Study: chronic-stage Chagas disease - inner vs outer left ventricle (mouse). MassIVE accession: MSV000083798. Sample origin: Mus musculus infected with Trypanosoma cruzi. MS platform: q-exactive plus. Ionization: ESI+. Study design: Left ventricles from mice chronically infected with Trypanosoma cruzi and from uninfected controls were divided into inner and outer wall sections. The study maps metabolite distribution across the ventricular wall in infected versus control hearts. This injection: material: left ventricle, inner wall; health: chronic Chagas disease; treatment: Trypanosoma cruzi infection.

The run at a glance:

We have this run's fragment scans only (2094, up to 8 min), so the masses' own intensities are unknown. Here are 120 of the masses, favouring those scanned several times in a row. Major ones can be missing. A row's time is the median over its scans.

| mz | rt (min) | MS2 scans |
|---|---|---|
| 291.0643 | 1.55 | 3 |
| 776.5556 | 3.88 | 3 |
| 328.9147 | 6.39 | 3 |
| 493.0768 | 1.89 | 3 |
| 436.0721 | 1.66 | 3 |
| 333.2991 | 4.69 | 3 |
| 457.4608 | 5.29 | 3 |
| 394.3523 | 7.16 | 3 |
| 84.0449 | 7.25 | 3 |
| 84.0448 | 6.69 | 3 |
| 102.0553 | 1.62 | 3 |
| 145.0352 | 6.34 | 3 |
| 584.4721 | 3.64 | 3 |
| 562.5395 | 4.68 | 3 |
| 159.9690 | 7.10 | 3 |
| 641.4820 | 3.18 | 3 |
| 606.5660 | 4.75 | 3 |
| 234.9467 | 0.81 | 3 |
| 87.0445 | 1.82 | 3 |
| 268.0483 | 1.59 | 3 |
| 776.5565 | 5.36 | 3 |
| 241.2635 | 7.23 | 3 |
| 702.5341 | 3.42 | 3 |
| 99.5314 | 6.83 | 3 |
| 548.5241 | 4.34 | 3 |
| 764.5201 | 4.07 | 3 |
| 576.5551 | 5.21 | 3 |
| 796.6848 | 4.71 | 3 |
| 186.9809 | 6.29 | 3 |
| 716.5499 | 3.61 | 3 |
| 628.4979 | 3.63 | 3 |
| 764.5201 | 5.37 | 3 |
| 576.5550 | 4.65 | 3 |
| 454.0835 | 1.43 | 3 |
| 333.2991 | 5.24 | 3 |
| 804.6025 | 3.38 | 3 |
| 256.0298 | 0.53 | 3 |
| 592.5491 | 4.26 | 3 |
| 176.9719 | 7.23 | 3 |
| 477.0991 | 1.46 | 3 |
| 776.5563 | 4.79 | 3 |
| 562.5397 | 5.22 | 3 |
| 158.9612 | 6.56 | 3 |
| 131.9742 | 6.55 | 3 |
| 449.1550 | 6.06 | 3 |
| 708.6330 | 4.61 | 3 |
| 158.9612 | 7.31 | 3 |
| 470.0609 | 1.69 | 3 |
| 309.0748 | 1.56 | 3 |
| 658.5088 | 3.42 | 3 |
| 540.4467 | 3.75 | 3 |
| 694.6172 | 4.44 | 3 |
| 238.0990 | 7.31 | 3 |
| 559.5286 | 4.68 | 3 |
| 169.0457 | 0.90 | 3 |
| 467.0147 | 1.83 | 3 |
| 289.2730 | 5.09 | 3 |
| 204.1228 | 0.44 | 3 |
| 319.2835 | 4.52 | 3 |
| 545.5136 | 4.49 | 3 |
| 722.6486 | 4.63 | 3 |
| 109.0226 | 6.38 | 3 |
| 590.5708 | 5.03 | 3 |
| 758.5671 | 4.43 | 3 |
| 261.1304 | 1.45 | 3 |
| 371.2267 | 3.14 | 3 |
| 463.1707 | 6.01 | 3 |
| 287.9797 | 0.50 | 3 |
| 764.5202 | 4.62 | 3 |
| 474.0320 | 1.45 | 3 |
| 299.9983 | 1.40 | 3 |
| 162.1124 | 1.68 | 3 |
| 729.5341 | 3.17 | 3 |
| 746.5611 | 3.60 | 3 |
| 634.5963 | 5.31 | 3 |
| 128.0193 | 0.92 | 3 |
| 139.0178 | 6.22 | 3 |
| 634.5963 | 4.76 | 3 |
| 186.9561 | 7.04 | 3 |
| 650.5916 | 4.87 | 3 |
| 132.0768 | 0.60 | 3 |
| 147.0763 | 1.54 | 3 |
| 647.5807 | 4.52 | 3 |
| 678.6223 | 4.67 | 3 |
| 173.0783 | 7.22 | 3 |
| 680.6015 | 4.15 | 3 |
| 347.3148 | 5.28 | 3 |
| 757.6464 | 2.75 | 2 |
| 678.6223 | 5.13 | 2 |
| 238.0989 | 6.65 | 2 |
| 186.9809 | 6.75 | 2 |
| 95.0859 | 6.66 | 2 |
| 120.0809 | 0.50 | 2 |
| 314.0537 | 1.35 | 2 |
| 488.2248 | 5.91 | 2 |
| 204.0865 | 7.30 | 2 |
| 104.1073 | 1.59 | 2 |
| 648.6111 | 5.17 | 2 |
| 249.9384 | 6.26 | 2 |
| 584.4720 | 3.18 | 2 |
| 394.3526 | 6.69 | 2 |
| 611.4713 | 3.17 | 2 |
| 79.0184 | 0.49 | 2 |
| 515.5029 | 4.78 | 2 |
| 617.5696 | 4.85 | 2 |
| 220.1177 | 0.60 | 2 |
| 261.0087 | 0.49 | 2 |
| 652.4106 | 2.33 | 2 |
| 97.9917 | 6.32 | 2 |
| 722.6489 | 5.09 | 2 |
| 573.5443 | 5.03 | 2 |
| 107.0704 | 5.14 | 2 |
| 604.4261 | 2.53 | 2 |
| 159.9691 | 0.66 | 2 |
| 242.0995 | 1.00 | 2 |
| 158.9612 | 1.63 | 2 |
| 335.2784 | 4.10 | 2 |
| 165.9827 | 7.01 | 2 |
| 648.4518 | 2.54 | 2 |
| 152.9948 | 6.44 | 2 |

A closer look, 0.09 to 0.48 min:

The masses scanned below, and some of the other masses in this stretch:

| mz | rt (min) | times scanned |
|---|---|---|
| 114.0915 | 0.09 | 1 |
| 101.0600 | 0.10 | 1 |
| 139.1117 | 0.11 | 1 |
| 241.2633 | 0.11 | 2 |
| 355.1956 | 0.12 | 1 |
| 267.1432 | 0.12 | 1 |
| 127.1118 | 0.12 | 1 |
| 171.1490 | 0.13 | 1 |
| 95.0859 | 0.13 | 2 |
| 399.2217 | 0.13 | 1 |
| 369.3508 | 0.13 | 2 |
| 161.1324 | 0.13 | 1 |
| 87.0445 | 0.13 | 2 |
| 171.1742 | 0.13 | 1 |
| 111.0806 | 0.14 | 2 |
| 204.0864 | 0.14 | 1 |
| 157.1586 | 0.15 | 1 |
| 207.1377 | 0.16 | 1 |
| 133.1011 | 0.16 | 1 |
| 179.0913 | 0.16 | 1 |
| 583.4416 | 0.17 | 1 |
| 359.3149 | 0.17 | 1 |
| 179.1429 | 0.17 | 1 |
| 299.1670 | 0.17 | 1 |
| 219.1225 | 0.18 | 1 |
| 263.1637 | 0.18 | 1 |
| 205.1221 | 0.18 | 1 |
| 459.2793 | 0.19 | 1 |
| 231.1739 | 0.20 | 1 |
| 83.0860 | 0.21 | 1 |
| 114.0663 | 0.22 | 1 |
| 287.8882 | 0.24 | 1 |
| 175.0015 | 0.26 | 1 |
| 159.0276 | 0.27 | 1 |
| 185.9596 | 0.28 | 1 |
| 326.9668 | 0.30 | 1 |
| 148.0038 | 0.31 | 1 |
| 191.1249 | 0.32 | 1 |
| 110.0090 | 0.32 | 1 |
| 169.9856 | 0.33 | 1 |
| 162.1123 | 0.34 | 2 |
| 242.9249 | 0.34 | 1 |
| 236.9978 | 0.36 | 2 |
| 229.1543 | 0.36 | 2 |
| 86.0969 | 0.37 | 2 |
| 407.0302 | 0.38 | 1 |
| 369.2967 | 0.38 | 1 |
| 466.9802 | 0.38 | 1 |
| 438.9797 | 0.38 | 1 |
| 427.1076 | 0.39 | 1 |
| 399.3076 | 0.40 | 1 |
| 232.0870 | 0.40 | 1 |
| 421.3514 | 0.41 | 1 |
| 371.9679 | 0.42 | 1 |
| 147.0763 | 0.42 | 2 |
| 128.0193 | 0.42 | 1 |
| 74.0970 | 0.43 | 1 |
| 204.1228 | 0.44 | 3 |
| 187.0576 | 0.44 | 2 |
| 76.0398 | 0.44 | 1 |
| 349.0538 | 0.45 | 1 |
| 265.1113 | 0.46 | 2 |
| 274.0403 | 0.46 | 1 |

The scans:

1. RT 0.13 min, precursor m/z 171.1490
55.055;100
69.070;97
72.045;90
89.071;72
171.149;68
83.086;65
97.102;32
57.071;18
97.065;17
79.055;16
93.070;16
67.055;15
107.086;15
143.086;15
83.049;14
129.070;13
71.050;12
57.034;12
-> Ion C9H19N2O+, likely [M+H]+ of C9H18N2O; structure open. A better scan would help confirm this.
Assigned peaks: 55.055: C4H7+ | 57.034: C3H5O+ | 57.071: C4H9+ | 67.055: C5H7+ | 69.070: C5H9+ | 71.050: C4H7O+ | 72.045: C3H6NO+ (C6H13N lost) | 79.055: C6H7+ | 83.049: C5H7O+ (C4H12N2 lost) | 83.086: C6H11+ (C3H8N2O lost) | 89.071: C3H9N2O+ (C6H10 lost) | 93.070: C7H9+ | 97.065: C6H9O+ (C3H10N2 lost) | 97.102: C7H13+ (C2H6N2O lost) | 107.086: C8H11+ | 171.149: C9H19N2O+ precursor
Candidates for C9H18N2O [M+H]+, with the chance of each: 3-Cyclohexyl-1,1-dimethylurea, CN(C)C(=O)NC1CCCCC1, p=0.46 | none of these, p=0.54

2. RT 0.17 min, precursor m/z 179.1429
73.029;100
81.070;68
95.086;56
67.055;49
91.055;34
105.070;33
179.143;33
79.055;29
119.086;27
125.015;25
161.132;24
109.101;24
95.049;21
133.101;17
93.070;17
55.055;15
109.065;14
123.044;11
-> Composition C12H19O+; not identified further. Possibly formed in the source.
Assigned peaks: 55.055: C4H7+ | 67.055: C5H7+ | 79.055: C6H7+ | 81.070: C6H9+ (C6H10O lost) | 91.055: C7H7+ (C5H12O lost) | 93.070: C7H9+ (C5H10O lost) | 95.049: C6H7O+ (C6H12 lost) | 95.086: C7H11+ (C5H8O lost) | 105.070: C8H9+ (C4H10O lost) | 109.065: C7H9O+ (C5H10 lost) | 109.101: C8H13+ (C4H6O lost) | 119.086: C9H11+ (C3H8O lost) | 161.132: C12H17+ (H2O lost) | 179.143: C12H19O+ precursor

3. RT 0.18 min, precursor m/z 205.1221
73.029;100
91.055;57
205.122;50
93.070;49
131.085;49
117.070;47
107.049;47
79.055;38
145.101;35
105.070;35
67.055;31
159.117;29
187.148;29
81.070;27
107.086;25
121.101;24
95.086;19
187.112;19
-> A weak lead: FA 13:4;O, C13H18O3, [M+H-H2O]+.
Assigned peaks: 67.055: C5H7+ | 73.029: C3H5O2+ | 79.055: C6H7+ | 81.070: C6H9+ | 91.055: C7H7+ | 93.070: C7H9+ | 95.086: C7H11+ | 105.070: C8H9+ | 107.049: C7H7O+ (C6H10O lost) | 107.086: C8H11+ (C5H6O2 lost) | 117.070: C9H9+ (C4H8O2 lost) | 121.101: C9H13+ (C4H4O2 lost) | 131.085: C10H11+ (C3H6O2 lost) | 145.101: C11H13+ (C2H4O2 lost) | 159.117: C12H15+ (CH2O2 lost) | 187.112: C13H15O+ (H2O lost) | 205.122: C13H17O2+ precursor

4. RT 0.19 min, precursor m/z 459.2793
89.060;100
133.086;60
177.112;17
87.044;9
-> Likely decaethylene glycol, OCCOCCOCCOCCOCCOCCOCCOCCOCCOCCO or a close isomer (C20H42O11, [M+H]+). Likely class: Organooxygen compounds.
Assigned peaks: 87.044: C4H7O2+ | 89.060: C4H9O2+
Candidates for C20H42O11 [M+H]+, with the chance of each: decaethylene glycol, OCCOCCOCCOCCOCCOCCOCCOCCOCCOCCO, p=0.46 | none of these, p=0.54

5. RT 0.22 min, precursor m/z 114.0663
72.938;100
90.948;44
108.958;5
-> Tentative composition C4H8N3O+. This ion alone may not settle the call. Some main peaks are unassigned, so the spectrum may be mixed.

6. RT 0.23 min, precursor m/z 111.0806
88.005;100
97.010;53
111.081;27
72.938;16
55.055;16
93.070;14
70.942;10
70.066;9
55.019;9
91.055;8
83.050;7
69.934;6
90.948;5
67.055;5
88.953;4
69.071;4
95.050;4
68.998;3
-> Ion C7H11O+, likely [M+H]+ of C7H10O; structure open. Some main peaks are unassigned, so the spectrum may be mixed.

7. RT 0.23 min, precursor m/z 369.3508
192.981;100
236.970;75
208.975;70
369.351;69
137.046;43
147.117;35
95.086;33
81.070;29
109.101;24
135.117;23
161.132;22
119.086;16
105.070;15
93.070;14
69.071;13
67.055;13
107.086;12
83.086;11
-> Composition C27H45+; not identified further.

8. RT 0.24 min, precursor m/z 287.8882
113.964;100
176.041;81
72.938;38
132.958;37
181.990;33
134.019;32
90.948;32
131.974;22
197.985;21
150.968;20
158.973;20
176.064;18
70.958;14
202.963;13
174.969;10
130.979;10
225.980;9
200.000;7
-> Likely inorganic or metal-containing ion.

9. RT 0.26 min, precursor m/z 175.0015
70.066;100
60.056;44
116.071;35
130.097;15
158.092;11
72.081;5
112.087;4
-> Tentative composition C5H4KN4O+. This ion alone may not settle the call. Some main peaks are unassigned, so the spectrum may be mixed.

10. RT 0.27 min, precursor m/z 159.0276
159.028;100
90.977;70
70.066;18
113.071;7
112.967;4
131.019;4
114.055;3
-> Tentative composition C5H4N4NaO+. This ion alone may not settle the call.

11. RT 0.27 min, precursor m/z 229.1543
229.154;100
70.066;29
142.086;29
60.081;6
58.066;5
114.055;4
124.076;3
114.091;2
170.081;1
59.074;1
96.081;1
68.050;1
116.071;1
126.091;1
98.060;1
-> [M]+ of C11H21N2O3, probably Tmap, CC(C(=O)N1CCCC1C(=O)[O-])[N+](C)(C)C. Likely class: Carboxylic acids and derivatives.
Assigned peaks: 58.066: C3H8N+ | 60.081: C3H10N+ protonated trimethylamine | 70.066: C4H8N+ pyrrolinium (proline/pyrrolidine immonium) | 114.055: C5H8NO2+ | 114.091: C6H12NO+ | 124.076: C7H10NO+ | 142.086: C7H12NO2+ (C4H9NO lost) | 170.081: C8H12NO3+ (C3H9N lost) | 229.154: C11H21N2O3+ precursor
Candidates for C11H20N2O3 [M]+, with the chance of each: Tmap, CC(C(=O)N1CCCC1C(=O)[O-])[N+](C)(C)C, p=0.70 | none of these, p=0.30

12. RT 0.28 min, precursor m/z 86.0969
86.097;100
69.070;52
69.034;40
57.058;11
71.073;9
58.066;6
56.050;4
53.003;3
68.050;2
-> Ion C5H12N+, likely [M+H]+ of C5H11N; structure open.
Assigned peaks: 56.050: C3H6N+ (C2H6 lost) | 58.066: C3H8N+ (C2H4 lost) | 69.070: C5H9+ (NH3 lost) | 86.097: C5H12N+ precursor
Candidates for C5H11N [M+H]+, with the chance of each: pentan-2-imine, CCCC(C)=N, p=0.15 | Piperidine, C1CCNCC1, p=0.10 | none of these, p=0.75

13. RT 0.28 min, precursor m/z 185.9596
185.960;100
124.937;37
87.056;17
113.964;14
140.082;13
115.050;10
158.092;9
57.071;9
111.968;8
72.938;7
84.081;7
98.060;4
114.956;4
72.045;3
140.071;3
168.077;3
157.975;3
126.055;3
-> Unknown.

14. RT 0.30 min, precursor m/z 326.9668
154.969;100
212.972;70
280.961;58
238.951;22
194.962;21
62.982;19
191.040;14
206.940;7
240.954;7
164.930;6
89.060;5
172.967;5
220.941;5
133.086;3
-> Likely inorganic or metal-containing ion.

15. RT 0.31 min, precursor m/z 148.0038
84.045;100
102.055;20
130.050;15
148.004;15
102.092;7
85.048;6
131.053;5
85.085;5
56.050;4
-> Composition C2H7NNaO3S+; not identified further. This ion alone may not settle the call. Some main peaks are unassigned, so the spectrum may be mixed.

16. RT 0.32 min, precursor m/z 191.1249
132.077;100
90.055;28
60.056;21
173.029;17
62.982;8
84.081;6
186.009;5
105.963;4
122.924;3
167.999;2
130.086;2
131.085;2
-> No confident match or formula.

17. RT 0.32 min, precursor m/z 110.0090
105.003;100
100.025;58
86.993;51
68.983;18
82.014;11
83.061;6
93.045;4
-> Reads as magnesium adduct ion (MgC3H4NO2+).

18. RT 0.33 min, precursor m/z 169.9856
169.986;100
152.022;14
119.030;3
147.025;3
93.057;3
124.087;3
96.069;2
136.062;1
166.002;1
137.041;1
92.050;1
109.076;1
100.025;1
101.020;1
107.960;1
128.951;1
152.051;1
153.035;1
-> No confident match or formula.

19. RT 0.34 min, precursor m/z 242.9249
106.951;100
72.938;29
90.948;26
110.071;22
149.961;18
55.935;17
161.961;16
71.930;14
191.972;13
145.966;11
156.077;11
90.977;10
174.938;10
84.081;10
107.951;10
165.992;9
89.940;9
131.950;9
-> Likely inorganic or metal-containing ion. A better scan would help confirm this.

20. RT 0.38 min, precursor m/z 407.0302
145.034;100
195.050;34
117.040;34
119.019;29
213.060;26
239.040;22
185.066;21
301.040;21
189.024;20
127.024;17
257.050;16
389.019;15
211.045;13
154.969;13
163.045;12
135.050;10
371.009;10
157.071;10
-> Mass differences fit 2 H2O to 371.009.

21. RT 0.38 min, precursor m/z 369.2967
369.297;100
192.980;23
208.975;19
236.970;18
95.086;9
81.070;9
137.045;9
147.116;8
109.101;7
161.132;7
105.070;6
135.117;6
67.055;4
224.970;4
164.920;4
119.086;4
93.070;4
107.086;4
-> Small ions: 161.132 C12H17+, 147.116 C11H15+, 135.117 C10H15+, 119.086 C9H11+, 109.101 C8H13+, 107.086 C8H11+, 105.070 C8H9+, 95.086 C7H11+, 93.070 C7H9+, 81.070 C6H9+, 67.055 C5H7+.

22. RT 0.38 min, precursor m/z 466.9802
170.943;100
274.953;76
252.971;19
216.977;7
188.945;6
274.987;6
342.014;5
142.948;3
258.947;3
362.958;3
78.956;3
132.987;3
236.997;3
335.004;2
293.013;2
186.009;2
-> Likely inorganic or metal-containing ion.

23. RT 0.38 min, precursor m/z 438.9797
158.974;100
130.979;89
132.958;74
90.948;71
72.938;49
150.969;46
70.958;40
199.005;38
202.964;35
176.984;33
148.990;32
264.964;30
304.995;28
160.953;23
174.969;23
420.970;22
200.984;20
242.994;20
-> Likely inorganic or metal-containing ion.

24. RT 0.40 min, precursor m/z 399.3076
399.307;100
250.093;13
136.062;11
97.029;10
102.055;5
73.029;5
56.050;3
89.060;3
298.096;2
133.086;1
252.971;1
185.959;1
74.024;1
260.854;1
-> Composition C21H44NaO5+; not identified further. This ion alone may not settle the call.

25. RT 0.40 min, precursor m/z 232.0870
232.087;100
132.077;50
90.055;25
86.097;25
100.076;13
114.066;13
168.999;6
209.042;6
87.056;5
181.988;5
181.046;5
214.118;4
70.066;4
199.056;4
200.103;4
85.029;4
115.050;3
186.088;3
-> Small ions: 115.050 C4H7N2O2+, 114.066 C4H8N3O+, 90.055 C3H8NO2+, 87.056 C3H7N2O+, 86.097 C5H12N+, 85.029 C4H5O2+, 70.066 C4H8N+.

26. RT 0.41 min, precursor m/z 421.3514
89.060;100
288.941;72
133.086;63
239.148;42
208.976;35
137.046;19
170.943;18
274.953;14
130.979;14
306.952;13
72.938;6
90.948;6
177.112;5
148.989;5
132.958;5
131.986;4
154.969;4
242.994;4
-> Ion C23H49O6+, likely [M+H]+ of C23H48O6; structure open.
Assigned peaks: 239.148: C10H23O6+
Candidates for C23H48O6 [M+H]+, with the chance of each: 2-[2-[2-[2-(2-tridecoxyethoxy)ethoxy]ethoxy]ethoxy]ethanol, CCCCCCCCCCCCCOCCOCCOCCOCCOCCO, p=0.14 | none of these, p=0.86

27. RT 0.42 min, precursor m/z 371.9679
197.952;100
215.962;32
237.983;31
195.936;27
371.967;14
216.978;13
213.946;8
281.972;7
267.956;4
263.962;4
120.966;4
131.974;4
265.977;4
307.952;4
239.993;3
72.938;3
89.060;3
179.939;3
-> Likely inorganic or metal-containing ion.

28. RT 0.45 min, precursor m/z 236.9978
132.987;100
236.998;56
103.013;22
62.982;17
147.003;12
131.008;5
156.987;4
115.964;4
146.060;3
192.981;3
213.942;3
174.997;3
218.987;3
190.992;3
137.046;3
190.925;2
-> Formula candidates: C7H10O5PS+, score 0.22; C8H10ClO4S+, score 0.08.

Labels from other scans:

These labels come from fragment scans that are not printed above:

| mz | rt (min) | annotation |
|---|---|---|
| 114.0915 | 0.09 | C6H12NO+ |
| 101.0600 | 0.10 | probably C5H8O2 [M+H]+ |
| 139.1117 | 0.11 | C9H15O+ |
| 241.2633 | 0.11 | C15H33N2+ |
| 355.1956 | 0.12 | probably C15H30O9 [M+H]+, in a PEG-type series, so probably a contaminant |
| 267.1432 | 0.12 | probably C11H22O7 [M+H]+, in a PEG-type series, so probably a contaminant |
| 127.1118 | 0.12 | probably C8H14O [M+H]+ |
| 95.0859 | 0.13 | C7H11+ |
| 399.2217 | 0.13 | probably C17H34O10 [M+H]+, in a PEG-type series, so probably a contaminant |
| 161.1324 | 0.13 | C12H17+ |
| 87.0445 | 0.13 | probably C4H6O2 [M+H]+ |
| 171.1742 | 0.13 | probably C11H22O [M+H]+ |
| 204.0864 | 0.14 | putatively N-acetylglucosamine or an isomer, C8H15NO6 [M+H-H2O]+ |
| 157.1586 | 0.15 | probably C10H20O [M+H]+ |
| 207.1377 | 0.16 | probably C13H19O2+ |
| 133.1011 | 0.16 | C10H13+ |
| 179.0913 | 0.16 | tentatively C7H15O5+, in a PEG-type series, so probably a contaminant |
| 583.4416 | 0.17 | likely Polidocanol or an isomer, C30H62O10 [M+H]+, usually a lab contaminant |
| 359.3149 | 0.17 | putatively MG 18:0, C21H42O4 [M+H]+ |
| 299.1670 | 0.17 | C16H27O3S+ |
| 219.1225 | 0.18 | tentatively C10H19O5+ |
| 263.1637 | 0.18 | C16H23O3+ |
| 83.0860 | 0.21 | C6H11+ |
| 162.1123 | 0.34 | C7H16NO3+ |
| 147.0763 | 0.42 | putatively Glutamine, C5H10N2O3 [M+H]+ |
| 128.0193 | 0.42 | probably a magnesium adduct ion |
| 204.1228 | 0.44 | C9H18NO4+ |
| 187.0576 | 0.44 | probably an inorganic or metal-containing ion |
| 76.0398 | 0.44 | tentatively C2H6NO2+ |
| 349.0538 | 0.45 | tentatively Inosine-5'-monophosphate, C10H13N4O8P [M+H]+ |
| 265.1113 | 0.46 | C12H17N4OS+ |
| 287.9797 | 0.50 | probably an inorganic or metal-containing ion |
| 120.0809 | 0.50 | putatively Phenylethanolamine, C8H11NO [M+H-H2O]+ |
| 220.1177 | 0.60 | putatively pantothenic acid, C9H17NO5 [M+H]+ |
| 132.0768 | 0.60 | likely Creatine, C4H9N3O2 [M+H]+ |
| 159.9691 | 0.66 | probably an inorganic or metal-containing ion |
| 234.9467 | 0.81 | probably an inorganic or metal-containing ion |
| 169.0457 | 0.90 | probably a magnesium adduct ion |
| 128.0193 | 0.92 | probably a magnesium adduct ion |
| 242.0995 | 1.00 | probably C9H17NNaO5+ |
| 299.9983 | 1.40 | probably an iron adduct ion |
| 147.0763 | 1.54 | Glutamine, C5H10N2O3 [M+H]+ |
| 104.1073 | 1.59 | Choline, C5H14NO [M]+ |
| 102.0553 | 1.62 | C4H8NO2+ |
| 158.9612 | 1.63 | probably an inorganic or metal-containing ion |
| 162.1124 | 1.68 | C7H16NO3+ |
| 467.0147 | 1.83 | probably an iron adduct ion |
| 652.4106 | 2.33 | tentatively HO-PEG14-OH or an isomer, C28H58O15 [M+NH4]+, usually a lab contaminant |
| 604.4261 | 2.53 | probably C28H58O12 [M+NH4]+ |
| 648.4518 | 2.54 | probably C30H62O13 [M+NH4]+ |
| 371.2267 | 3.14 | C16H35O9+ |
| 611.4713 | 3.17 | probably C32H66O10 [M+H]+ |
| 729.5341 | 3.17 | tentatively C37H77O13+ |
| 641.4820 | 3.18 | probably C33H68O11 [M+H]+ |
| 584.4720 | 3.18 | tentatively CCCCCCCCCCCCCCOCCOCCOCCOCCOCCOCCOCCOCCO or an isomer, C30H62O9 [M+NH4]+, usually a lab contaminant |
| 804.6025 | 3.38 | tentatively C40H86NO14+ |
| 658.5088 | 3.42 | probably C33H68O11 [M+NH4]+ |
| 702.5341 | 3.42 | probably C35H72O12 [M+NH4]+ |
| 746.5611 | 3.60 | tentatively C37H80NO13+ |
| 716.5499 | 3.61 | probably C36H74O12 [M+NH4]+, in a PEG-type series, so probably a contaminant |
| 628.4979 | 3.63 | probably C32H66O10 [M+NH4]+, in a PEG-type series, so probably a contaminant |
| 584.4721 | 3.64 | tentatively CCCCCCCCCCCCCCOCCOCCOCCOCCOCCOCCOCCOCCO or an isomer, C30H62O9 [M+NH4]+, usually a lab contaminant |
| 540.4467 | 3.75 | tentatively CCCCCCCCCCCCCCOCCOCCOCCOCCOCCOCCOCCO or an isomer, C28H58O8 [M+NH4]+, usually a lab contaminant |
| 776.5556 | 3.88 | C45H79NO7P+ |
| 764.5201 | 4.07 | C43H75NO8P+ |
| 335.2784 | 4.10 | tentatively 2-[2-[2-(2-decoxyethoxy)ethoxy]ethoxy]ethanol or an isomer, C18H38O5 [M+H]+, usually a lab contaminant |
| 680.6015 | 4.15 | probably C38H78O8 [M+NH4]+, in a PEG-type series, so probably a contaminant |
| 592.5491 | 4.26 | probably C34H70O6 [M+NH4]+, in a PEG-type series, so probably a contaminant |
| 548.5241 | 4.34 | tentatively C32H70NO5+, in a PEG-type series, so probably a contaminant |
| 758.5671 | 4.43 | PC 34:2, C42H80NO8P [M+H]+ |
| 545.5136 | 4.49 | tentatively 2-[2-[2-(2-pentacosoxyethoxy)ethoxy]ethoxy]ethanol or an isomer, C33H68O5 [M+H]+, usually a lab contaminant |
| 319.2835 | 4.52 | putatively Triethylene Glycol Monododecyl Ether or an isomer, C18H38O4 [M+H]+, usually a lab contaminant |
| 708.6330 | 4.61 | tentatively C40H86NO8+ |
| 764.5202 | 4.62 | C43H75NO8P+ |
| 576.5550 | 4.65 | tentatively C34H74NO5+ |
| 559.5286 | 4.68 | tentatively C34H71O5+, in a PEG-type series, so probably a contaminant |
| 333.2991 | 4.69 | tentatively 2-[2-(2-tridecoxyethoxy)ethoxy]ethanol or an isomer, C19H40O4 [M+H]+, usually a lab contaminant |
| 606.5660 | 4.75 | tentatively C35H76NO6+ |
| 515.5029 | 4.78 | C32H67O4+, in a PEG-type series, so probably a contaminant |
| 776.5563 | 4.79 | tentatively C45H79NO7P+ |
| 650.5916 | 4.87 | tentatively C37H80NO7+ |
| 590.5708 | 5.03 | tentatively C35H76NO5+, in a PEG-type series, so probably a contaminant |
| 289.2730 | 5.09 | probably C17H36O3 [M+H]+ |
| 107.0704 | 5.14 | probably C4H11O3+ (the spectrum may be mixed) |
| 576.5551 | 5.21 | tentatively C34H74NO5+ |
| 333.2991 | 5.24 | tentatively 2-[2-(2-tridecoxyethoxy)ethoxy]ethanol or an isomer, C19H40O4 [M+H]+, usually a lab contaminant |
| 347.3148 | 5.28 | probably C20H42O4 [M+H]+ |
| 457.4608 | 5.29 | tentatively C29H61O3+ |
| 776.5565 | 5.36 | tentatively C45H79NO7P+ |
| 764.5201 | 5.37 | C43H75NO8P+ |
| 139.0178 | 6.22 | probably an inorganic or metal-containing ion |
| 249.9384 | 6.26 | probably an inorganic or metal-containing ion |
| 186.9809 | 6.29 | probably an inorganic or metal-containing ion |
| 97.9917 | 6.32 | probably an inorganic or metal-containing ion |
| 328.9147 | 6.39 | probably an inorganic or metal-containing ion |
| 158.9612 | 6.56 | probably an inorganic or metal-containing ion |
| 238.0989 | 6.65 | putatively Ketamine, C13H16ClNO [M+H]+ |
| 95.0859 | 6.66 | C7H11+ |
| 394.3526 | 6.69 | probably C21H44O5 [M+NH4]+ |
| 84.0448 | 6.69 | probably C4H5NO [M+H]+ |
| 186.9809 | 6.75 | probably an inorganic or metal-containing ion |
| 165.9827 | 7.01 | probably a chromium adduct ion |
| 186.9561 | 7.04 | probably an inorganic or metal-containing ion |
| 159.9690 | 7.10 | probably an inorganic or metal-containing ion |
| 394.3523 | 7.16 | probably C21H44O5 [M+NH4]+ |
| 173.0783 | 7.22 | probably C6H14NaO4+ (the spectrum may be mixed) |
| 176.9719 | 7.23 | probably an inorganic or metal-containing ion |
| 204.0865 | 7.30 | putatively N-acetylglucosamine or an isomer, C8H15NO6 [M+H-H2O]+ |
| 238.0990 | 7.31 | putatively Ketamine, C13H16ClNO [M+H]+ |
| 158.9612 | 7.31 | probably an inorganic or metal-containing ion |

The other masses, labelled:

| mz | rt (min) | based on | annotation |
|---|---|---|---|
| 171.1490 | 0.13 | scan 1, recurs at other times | probably C9H18N2O [M+H]+ (perhaps background, or a peak's tail) |
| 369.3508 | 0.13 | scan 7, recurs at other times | probably C27H45+ (perhaps background, or a peak's tail) |
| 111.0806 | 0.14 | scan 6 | probably C7H10O [M+H]+ (the spectrum may be mixed) |
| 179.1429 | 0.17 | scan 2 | C12H19O+ |
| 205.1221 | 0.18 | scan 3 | tentatively FA 13:4;O, C13H18O3 [M+H-H2O]+ |
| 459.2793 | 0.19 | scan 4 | likely decaethylene glycol or an isomer, C20H42O11 [M+H]+, usually a lab contaminant |
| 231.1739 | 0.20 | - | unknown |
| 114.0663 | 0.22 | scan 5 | tentatively C4H8N3O+ (the spectrum may be mixed) |
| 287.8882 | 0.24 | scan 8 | probably an inorganic or metal-containing ion |
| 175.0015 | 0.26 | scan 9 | tentatively C5H4KN4O+ (the spectrum may be mixed) |
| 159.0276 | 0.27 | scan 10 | tentatively C5H4N4NaO+ |
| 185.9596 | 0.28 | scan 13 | unknown |
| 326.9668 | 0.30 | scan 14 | probably an inorganic or metal-containing ion |
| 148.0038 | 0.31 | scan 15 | probably C2H7NNaO3S+ (the spectrum may be mixed) |
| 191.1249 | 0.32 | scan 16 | unknown |
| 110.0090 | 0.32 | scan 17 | probably a magnesium adduct ion |
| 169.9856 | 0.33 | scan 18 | unknown |
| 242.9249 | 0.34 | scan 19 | probably an inorganic or metal-containing ion |
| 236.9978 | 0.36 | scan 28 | unknown |
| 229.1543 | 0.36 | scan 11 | likely Tmap, C11H21N2O3 [M]+ |
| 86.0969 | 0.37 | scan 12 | probably C5H11N [M+H]+ |
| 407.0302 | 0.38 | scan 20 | unknown |
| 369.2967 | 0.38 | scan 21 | unknown |
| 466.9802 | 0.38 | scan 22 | probably an inorganic or metal-containing ion |
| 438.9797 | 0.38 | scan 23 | probably an inorganic or metal-containing ion |
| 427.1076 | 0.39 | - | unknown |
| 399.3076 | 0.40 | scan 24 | probably C21H44NaO5+ |
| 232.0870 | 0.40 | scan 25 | unknown |
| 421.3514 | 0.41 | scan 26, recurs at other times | probably C23H48O6 [M+H]+ (perhaps background, or a peak's tail) |
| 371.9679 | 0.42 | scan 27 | probably an inorganic or metal-containing ion |
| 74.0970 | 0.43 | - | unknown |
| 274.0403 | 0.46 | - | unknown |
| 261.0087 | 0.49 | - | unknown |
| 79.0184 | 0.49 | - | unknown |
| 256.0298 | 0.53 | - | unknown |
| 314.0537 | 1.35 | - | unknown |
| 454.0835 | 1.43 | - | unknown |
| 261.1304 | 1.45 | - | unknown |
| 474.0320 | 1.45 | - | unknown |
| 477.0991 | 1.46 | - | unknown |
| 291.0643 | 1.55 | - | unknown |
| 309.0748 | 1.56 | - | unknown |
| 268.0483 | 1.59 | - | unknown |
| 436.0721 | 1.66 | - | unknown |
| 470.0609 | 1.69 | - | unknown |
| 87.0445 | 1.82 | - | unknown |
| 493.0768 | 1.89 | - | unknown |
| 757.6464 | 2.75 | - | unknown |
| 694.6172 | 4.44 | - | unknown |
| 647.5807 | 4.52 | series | probably an ethoxylated polymer, in a series 44.026 Da apart in neutral mass |
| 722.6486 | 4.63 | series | probably an ethoxylated polymer, in a series 44.026 Da apart in neutral mass |
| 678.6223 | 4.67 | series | probably an ethoxylated polymer, in a series 44.026 Da apart in neutral mass |
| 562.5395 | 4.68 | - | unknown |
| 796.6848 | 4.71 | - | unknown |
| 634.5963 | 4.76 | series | probably an ethoxylated polymer, in a series 44.026 Da apart in neutral mass |
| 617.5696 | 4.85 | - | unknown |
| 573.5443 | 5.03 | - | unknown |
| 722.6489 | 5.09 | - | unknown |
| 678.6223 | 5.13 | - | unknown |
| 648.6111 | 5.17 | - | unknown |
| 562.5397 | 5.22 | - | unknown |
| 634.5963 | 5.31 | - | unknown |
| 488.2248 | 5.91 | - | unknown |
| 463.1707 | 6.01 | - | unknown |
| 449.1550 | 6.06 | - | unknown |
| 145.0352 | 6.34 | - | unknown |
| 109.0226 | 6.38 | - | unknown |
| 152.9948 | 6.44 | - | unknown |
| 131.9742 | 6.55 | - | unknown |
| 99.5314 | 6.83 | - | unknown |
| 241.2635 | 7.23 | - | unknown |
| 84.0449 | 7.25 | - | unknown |